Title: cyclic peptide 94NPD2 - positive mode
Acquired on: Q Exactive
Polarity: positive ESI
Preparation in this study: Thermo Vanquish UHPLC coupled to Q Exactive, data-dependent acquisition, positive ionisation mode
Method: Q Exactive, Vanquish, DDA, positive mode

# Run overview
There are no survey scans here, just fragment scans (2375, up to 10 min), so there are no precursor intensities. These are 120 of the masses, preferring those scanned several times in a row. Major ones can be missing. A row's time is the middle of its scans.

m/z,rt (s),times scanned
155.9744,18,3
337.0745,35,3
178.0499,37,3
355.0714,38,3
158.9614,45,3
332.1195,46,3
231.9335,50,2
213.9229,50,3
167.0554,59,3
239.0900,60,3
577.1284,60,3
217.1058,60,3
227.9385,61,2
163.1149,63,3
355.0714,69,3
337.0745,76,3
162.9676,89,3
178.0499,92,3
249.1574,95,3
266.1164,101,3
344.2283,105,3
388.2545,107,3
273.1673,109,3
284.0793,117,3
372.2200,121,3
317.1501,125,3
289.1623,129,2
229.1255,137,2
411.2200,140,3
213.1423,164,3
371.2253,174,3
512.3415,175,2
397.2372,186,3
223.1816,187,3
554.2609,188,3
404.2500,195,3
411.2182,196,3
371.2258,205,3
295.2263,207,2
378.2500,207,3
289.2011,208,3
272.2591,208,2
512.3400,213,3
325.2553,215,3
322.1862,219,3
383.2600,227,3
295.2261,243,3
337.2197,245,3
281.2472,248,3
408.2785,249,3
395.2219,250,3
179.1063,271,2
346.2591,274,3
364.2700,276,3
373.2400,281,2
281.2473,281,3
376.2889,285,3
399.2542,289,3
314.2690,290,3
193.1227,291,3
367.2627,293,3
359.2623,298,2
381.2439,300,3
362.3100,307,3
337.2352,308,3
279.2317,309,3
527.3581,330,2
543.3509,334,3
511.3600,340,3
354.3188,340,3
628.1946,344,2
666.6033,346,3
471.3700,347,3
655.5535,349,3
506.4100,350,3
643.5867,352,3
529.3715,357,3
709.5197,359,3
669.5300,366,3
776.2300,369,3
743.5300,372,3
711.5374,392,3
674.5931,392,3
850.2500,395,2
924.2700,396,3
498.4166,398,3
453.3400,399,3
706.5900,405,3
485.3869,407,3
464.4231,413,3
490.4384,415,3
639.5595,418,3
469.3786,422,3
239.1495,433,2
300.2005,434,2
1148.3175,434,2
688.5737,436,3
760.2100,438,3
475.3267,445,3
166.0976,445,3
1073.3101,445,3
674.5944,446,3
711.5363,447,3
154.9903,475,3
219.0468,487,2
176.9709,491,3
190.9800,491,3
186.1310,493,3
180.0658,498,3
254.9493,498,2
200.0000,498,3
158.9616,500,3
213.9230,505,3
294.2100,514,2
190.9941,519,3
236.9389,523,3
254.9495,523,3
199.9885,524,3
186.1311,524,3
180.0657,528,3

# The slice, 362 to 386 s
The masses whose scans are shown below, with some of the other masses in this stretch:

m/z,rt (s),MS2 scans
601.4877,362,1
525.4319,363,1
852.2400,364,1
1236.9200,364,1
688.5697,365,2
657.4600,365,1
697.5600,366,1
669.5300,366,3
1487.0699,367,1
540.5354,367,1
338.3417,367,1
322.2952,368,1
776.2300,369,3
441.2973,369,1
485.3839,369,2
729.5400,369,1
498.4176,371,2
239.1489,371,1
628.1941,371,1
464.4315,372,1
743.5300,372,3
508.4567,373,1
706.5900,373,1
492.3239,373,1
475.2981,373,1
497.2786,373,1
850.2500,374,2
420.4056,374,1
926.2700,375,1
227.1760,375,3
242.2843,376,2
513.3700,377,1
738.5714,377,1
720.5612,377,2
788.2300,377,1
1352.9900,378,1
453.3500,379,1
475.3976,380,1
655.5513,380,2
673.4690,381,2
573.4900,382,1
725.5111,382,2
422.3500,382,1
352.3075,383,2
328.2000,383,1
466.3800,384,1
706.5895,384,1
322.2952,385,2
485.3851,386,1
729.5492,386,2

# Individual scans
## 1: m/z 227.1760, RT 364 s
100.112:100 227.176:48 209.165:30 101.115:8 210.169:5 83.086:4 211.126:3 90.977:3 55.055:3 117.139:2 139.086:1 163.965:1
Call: The ion is C12H23N2O2+.
Fragment ions:
227.176 C12H23N2O2+ (precursor)
209.165 C12H21N2O+
100.112 C6H14N+
83.086 C6H11+

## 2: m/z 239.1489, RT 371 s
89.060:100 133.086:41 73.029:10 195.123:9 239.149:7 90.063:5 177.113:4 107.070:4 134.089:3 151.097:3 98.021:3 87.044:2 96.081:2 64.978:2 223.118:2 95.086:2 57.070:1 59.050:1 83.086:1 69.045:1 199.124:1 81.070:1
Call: [M+H]+ of C10H22O6; probably pentaethylene glycol, OCCOCCOCCOCCOCCO or a near isomer. Class: Organooxygen compounds.
Fragment ions:
239.149 C10H23O6+ (precursor)
195.123 C8H19O5+
177.113 C8H17O4+
133.086 C6H13O3+
89.060 C4H9O2+
73.029 C3H5O2+
Chance of each structure for C10H22O6 [M+H]+:
pentaethylene glycol, OCCOCCOCCOCCOCCO, p=0.43
not listed, p=0.57

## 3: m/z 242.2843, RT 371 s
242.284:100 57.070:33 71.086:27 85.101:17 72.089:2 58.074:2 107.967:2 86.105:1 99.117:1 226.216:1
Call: The ion is C16H36N+. Class: Organonitrogen compounds.
Fragment ions:
242.284 C16H36N+ (precursor)
85.101 C6H13+
71.086 C5H11+
57.070 C4H9+

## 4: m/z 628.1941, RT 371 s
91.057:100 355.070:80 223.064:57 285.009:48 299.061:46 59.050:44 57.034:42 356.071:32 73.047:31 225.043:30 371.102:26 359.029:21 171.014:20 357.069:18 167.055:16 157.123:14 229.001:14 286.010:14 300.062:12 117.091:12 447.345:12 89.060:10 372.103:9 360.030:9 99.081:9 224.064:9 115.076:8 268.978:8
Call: Likely siloxane background ion.

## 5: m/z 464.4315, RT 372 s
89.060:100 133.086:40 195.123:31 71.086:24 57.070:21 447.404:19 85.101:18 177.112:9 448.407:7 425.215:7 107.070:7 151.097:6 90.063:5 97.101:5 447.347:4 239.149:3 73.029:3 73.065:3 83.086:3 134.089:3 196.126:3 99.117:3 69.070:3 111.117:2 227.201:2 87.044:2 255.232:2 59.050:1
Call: [M+NH4]+ of C26H54O5; a weak lead is 2-[2-[2-(2-octadecoxyethoxy)ethoxy]ethoxy]ethanol, CCCCCCCCCCCCCCCCCCOCCOCCOCCOCCO or something close to it. Class: Organooxygen compounds.
Fragment ions:
447.404 C26H55O5+
195.123 C8H19O5+
151.097 C6H15O4+
107.070 C4H11O3+
97.101 C7H13+
85.101 C6H13+
71.086 C5H11+
57.070 C4H9+

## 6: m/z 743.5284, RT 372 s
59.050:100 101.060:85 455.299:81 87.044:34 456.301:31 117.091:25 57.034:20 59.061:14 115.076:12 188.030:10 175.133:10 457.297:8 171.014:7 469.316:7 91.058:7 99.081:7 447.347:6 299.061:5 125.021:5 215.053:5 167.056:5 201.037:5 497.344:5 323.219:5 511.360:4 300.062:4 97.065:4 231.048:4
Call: Fragments with one fitting formula: 87.044 C4H7O2+, 59.061 C2H7N2+, 59.050 C3H7O+, 57.034 C3H5O+. No confident formula. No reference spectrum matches.

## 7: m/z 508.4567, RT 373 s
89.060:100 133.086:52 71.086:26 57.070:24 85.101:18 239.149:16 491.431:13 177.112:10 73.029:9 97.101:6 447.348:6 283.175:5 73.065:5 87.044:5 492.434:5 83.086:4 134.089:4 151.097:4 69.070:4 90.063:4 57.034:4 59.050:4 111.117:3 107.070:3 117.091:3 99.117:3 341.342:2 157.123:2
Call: Likely formula C28H58O6 ([M+NH4]+, ion C28H62NO6+). Class: Organooxygen compounds.
Fragment ions:
491.431 C28H59O6+
239.149 C10H23O6+
97.101 C7H13+
87.044 C4H7O2+
85.101 C6H13+
83.086 C6H11+
73.065 C4H9O+
73.029 C3H5O2+
71.086 C5H11+
57.070 C4H9+
Chance of each structure for C28H58O6 [M+NH4]+:
2-[2-[2-[2-(2-octadecoxyethoxy)ethoxy]ethoxy]ethoxy]ethanol, CCCCCCCCCCCCCCCCCCOCCOCCOCCOCCOCCO, p=0.49
not listed, p=0.51

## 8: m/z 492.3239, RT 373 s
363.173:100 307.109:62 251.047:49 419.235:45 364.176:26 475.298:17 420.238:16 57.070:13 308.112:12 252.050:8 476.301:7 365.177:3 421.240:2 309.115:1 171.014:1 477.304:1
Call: [M+NH4]+ of C28H43O4P; a weak lead is bis(2,4-ditert-butylphenyl) hydrogen phosphate, CC(C)(C)c1ccc(OP(=O)(O)Oc2ccc(C(C)(C)C)cc2C(C)(C)C)c(C(C)(C)C)c1 or something close to it. Class: Organic phosphoric acids and derivatives.
Fragment ions:
475.298 C28H44O4P+
419.235 C24H36O4P+
363.173 C20H28O4P+
307.109 C16H20O4P+
251.047 C12H12O4P+
57.070 C4H9+
Chance of each structure for C28H43O4P [M+NH4]+:
bis(2,4-ditert-butylphenyl) hydrogen phosphate, CC(C)(C)c1ccc(OP(=O)(O)Oc2ccc(C(C)(C)C)cc2C(C)(C)C)c(C(C)(C)C)c1, p=0.38
bis(2,6-ditert-butylphenyl) hydrogen phosphate, CC(C)(C)c1cccc(C(C)(C)C)c1OP(=O)(O)Oc1c(C(C)(C)C)cccc1C(C)(C)C, p=0.04
bis(3,5-ditert-butylphenyl) hydrogen phosphate, CC(C)(C)c1cc(OP(=O)(O)Oc2cc(C(C)(C)C)cc(C(C)(C)C)c2)cc(C(C)(C)C)c1, p=0.03
not listed, p=0.55

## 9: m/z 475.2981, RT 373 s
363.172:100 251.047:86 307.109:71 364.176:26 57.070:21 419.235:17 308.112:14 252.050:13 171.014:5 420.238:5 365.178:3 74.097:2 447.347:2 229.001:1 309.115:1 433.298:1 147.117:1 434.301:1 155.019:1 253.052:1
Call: Comes out with scan 8, and the two masses fit one molecule, C28H43O4P, as [M+NH4]+ there and [M+H]+ here. That would make the ion C28H44O4P+.
Fragment ions:
419.235 C24H36O4P+
363.172 C20H28O4P+
307.109 C16H20O4P+
251.047 C12H12O4P+
57.070 C4H9+

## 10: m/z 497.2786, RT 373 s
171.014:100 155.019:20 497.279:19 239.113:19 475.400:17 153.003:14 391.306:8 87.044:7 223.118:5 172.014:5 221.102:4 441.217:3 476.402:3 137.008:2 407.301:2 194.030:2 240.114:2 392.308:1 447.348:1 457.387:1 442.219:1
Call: Appears at about the same time as scan 8, and the two masses fit one molecule, C28H43O4P, as [M+NH4]+ there and [M+Na]+ here. So this ion is probably C28H43NaO4P+.

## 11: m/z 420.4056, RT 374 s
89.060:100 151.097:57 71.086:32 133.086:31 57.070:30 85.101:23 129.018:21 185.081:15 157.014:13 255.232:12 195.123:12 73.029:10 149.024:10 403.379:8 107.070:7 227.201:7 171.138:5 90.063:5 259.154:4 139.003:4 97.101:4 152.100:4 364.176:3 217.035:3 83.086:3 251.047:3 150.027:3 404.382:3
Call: Likely formula C24H50O4 ([M+NH4]+, ion C24H54NO4+). Class: Organooxygen compounds.
Fragment ions:
403.379 C24H51O4+
227.201 C14H27O2+
171.138 C10H19O2+
151.097 C6H15O4+
107.070 C4H11O3+
85.101 C6H13+
73.029 C3H5O2+
71.086 C5H11+
57.070 C4H9+
Chance of each structure for C24H50O4 [M+NH4]+:
2-[2-(2-octadecoxyethoxy)ethoxy]ethanol, CCCCCCCCCCCCCCCCCCOCCOCCOCCO, p=0.46
CC(C)CCCCCCCCCCCCCCCOCCOCCOCCO (in silico), p=0.06
not listed, p=0.48

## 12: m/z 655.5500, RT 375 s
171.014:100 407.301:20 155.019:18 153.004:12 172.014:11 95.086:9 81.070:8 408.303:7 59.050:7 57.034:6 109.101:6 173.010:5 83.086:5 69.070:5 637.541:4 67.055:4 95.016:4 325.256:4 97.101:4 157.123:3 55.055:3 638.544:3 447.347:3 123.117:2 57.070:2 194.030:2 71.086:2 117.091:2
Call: Fragments with one fitting formula: 109.101 C8H13+, 95.086 C7H11+, 81.070 C6H9+, 59.050 C3H7O+, 57.034 C3H5O+. No confident formula. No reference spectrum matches.

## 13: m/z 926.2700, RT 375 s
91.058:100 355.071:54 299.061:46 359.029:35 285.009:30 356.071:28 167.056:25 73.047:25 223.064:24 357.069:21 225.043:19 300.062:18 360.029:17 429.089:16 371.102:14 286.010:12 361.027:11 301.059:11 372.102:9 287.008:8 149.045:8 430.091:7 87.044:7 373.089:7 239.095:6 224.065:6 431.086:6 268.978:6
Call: Likely siloxane background ion.

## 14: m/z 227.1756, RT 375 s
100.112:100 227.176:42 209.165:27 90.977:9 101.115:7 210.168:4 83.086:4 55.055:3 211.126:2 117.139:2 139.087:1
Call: The ion is C12H23N2O2+.
Fragment ions:
227.176 C12H23N2O2+ (precursor)
209.165 C12H21N2O+
100.112 C6H14N+

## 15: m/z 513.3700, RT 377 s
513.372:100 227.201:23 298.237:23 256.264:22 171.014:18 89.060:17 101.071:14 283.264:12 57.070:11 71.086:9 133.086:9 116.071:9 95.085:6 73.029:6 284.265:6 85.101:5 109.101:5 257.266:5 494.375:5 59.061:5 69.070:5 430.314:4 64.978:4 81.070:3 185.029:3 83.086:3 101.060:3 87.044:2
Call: Fragments with one fitting formula: 116.071 C5H10NO2+, 109.101 C8H13+, 101.071 C4H9N2O+, 95.085 C7H11+, 89.060 C4H9O2+, 87.044 C4H7O2+, 85.101 C6H13+, 83.086 C6H11+, 81.070 C6H9+, 73.029 C3H5O2+, 71.086 C5H11+, 69.070 C5H9+, 59.061 C2H7N2+, 57.070 C4H9+. Commonly read as 89.060 (polyethylene glycol unit), though other structures fit. No confident formula. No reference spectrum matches.

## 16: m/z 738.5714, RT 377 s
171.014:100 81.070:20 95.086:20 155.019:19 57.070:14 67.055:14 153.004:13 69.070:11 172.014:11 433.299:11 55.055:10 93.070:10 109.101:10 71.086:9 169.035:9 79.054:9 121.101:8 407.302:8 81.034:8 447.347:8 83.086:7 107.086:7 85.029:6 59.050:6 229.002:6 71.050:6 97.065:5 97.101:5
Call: Fragments with one fitting formula: 121.101 C9H13+, 109.101 C8H13+, 107.086 C8H11+, 97.101 C7H13+, 95.086 C7H11+, 93.070 C7H9+, 85.029 C4H5O2+, 83.086 C6H11+, 81.070 C6H9+, 81.034 C5H5O+, 79.054 C6H7+, 71.086 C5H11+, 71.050 C4H7O+, 69.070 C5H9+, 67.055 C5H7+, 59.050 C3H7O+, 57.070 C4H9+, 55.055 C4H7+. No confident formula. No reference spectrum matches.

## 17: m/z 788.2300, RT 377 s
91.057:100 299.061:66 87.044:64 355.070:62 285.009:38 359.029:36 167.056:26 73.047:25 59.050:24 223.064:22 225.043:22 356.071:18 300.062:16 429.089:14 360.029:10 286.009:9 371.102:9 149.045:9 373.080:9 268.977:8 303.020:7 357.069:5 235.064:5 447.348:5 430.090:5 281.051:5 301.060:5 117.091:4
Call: Likely siloxane background ion.

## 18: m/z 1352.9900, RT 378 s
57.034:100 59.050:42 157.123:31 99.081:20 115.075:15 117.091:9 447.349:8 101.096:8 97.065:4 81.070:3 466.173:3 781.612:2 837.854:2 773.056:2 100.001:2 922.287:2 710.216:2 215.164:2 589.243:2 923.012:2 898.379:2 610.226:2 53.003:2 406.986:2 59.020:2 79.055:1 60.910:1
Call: Fragments with one fitting formula: 157.123 C9H17O2+, 59.050 C3H7O+, 57.034 C3H5O+. No confident formula. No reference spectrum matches.

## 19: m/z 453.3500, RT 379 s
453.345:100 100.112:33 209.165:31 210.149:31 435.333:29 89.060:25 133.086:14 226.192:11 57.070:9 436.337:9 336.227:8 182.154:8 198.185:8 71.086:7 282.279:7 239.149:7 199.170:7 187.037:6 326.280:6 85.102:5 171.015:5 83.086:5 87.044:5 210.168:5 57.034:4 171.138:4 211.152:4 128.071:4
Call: Fragments with one fitting formula: 100.112 C6H14N+, 89.060 C4H9O2+, 87.044 C4H7O2+, 85.102 C6H13+, 83.086 C6H11+, 71.086 C5H11+, 57.070 C4H9+, 57.034 C3H5O+. Commonly read as 89.060 (polyethylene glycol unit), though other structures fit. No confident formula. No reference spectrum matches.

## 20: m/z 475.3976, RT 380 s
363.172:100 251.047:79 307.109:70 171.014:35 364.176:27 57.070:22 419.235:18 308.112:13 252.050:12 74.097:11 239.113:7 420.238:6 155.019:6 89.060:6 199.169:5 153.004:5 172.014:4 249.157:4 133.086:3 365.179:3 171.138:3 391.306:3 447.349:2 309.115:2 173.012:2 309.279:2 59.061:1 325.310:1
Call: Fragments with one fitting formula: 89.060 C4H9O2+, 74.097 C4H12N+, 57.070 C4H9+. No confident formula. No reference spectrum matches.

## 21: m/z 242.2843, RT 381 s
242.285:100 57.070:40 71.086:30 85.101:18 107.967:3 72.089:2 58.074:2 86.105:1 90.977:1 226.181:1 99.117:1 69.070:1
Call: The ion is C16H36N+. Class: Organonitrogen compounds. Possibly formed in the source.
Fragment ions:
242.285 C16H36N+ (precursor)
85.101 C6H13+
71.086 C5H11+
57.070 C4H9+

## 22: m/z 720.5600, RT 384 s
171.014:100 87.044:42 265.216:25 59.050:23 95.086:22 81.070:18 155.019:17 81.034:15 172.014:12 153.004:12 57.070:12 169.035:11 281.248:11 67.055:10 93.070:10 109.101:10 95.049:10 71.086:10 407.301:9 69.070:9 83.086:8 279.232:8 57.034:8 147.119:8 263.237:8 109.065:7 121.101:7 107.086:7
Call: Fragments with one fitting formula: 121.101 C9H13+, 109.101 C8H13+, 107.086 C8H11+, 95.086 C7H11+, 93.070 C7H9+, 87.044 C4H7O2+, 83.086 C6H11+, 81.070 C6H9+, 81.034 C5H5O+, 71.086 C5H11+, 69.070 C5H9+, 67.055 C5H7+, 59.050 C3H7O+, 57.070 C4H9+, 57.034 C3H5O+. No confident formula. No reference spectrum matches.

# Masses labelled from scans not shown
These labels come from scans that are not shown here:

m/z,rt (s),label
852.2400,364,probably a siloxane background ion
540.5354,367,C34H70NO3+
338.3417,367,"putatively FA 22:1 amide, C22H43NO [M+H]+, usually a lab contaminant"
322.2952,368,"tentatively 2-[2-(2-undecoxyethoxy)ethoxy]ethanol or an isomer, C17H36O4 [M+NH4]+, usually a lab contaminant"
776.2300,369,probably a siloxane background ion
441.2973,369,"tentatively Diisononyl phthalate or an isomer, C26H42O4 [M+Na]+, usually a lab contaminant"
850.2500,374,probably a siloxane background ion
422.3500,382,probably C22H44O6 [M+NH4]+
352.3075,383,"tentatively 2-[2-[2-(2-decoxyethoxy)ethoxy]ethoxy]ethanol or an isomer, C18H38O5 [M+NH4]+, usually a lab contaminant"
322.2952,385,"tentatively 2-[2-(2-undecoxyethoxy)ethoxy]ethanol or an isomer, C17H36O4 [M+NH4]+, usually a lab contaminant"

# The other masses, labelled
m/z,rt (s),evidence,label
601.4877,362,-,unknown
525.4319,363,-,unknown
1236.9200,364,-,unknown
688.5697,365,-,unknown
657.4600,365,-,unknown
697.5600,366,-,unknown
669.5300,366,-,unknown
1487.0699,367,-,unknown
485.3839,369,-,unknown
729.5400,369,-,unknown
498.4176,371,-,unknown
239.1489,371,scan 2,"likely pentaethylene glycol or an isomer, C10H22O6 [M+H]+, usually a lab contaminant"
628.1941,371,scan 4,probably a siloxane background ion
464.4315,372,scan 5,"tentatively 2-[2-[2-(2-octadecoxyethoxy)ethoxy]ethoxy]ethanol or an isomer, C26H54O5 [M+NH4]+, usually a lab contaminant"
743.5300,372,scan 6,unknown
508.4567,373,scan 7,probably C28H58O6 [M+NH4]+
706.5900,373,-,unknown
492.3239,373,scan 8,"tentatively bis(2,4-ditert-butylphenyl) hydrogen phosphate or an isomer, C28H43O4P [M+NH4]+, usually a lab contaminant"
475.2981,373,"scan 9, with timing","probably [M+H]+ of the molecule that gives 492.3239 (C28H43O4P), usually a lab contaminant"
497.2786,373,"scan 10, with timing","probably [M+Na]+ of the molecule that gives 492.3239 (C28H43O4P), usually a lab contaminant"
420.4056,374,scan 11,probably C24H50O4 [M+NH4]+
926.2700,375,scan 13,probably a siloxane background ion
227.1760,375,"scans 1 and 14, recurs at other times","C12H23N2O2+ (perhaps background, or a peak's tail)"
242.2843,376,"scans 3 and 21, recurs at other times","C16H36N+ (perhaps background, or a peak's tail)"
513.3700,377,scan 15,unknown
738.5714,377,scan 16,unknown
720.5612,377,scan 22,unknown
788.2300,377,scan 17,probably a siloxane background ion
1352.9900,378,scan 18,unknown
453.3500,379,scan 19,unknown
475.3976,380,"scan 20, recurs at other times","unknown (perhaps background, or a peak's tail)"
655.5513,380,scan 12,unknown
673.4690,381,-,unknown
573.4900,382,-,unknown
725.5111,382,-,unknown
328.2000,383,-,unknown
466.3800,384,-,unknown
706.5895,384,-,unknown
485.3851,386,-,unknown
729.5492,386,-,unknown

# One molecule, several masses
- At 373 s, 3 masses probably come from one molecule, tentatively bis(2,4-ditert-butylphenyl) hydrogen phosphate or an isomer (C28H43O4P), usually a lab contaminant: 492.3239 [M+NH4]+, 475.2981 [M+H]+ and 497.2786 [M+Na]+.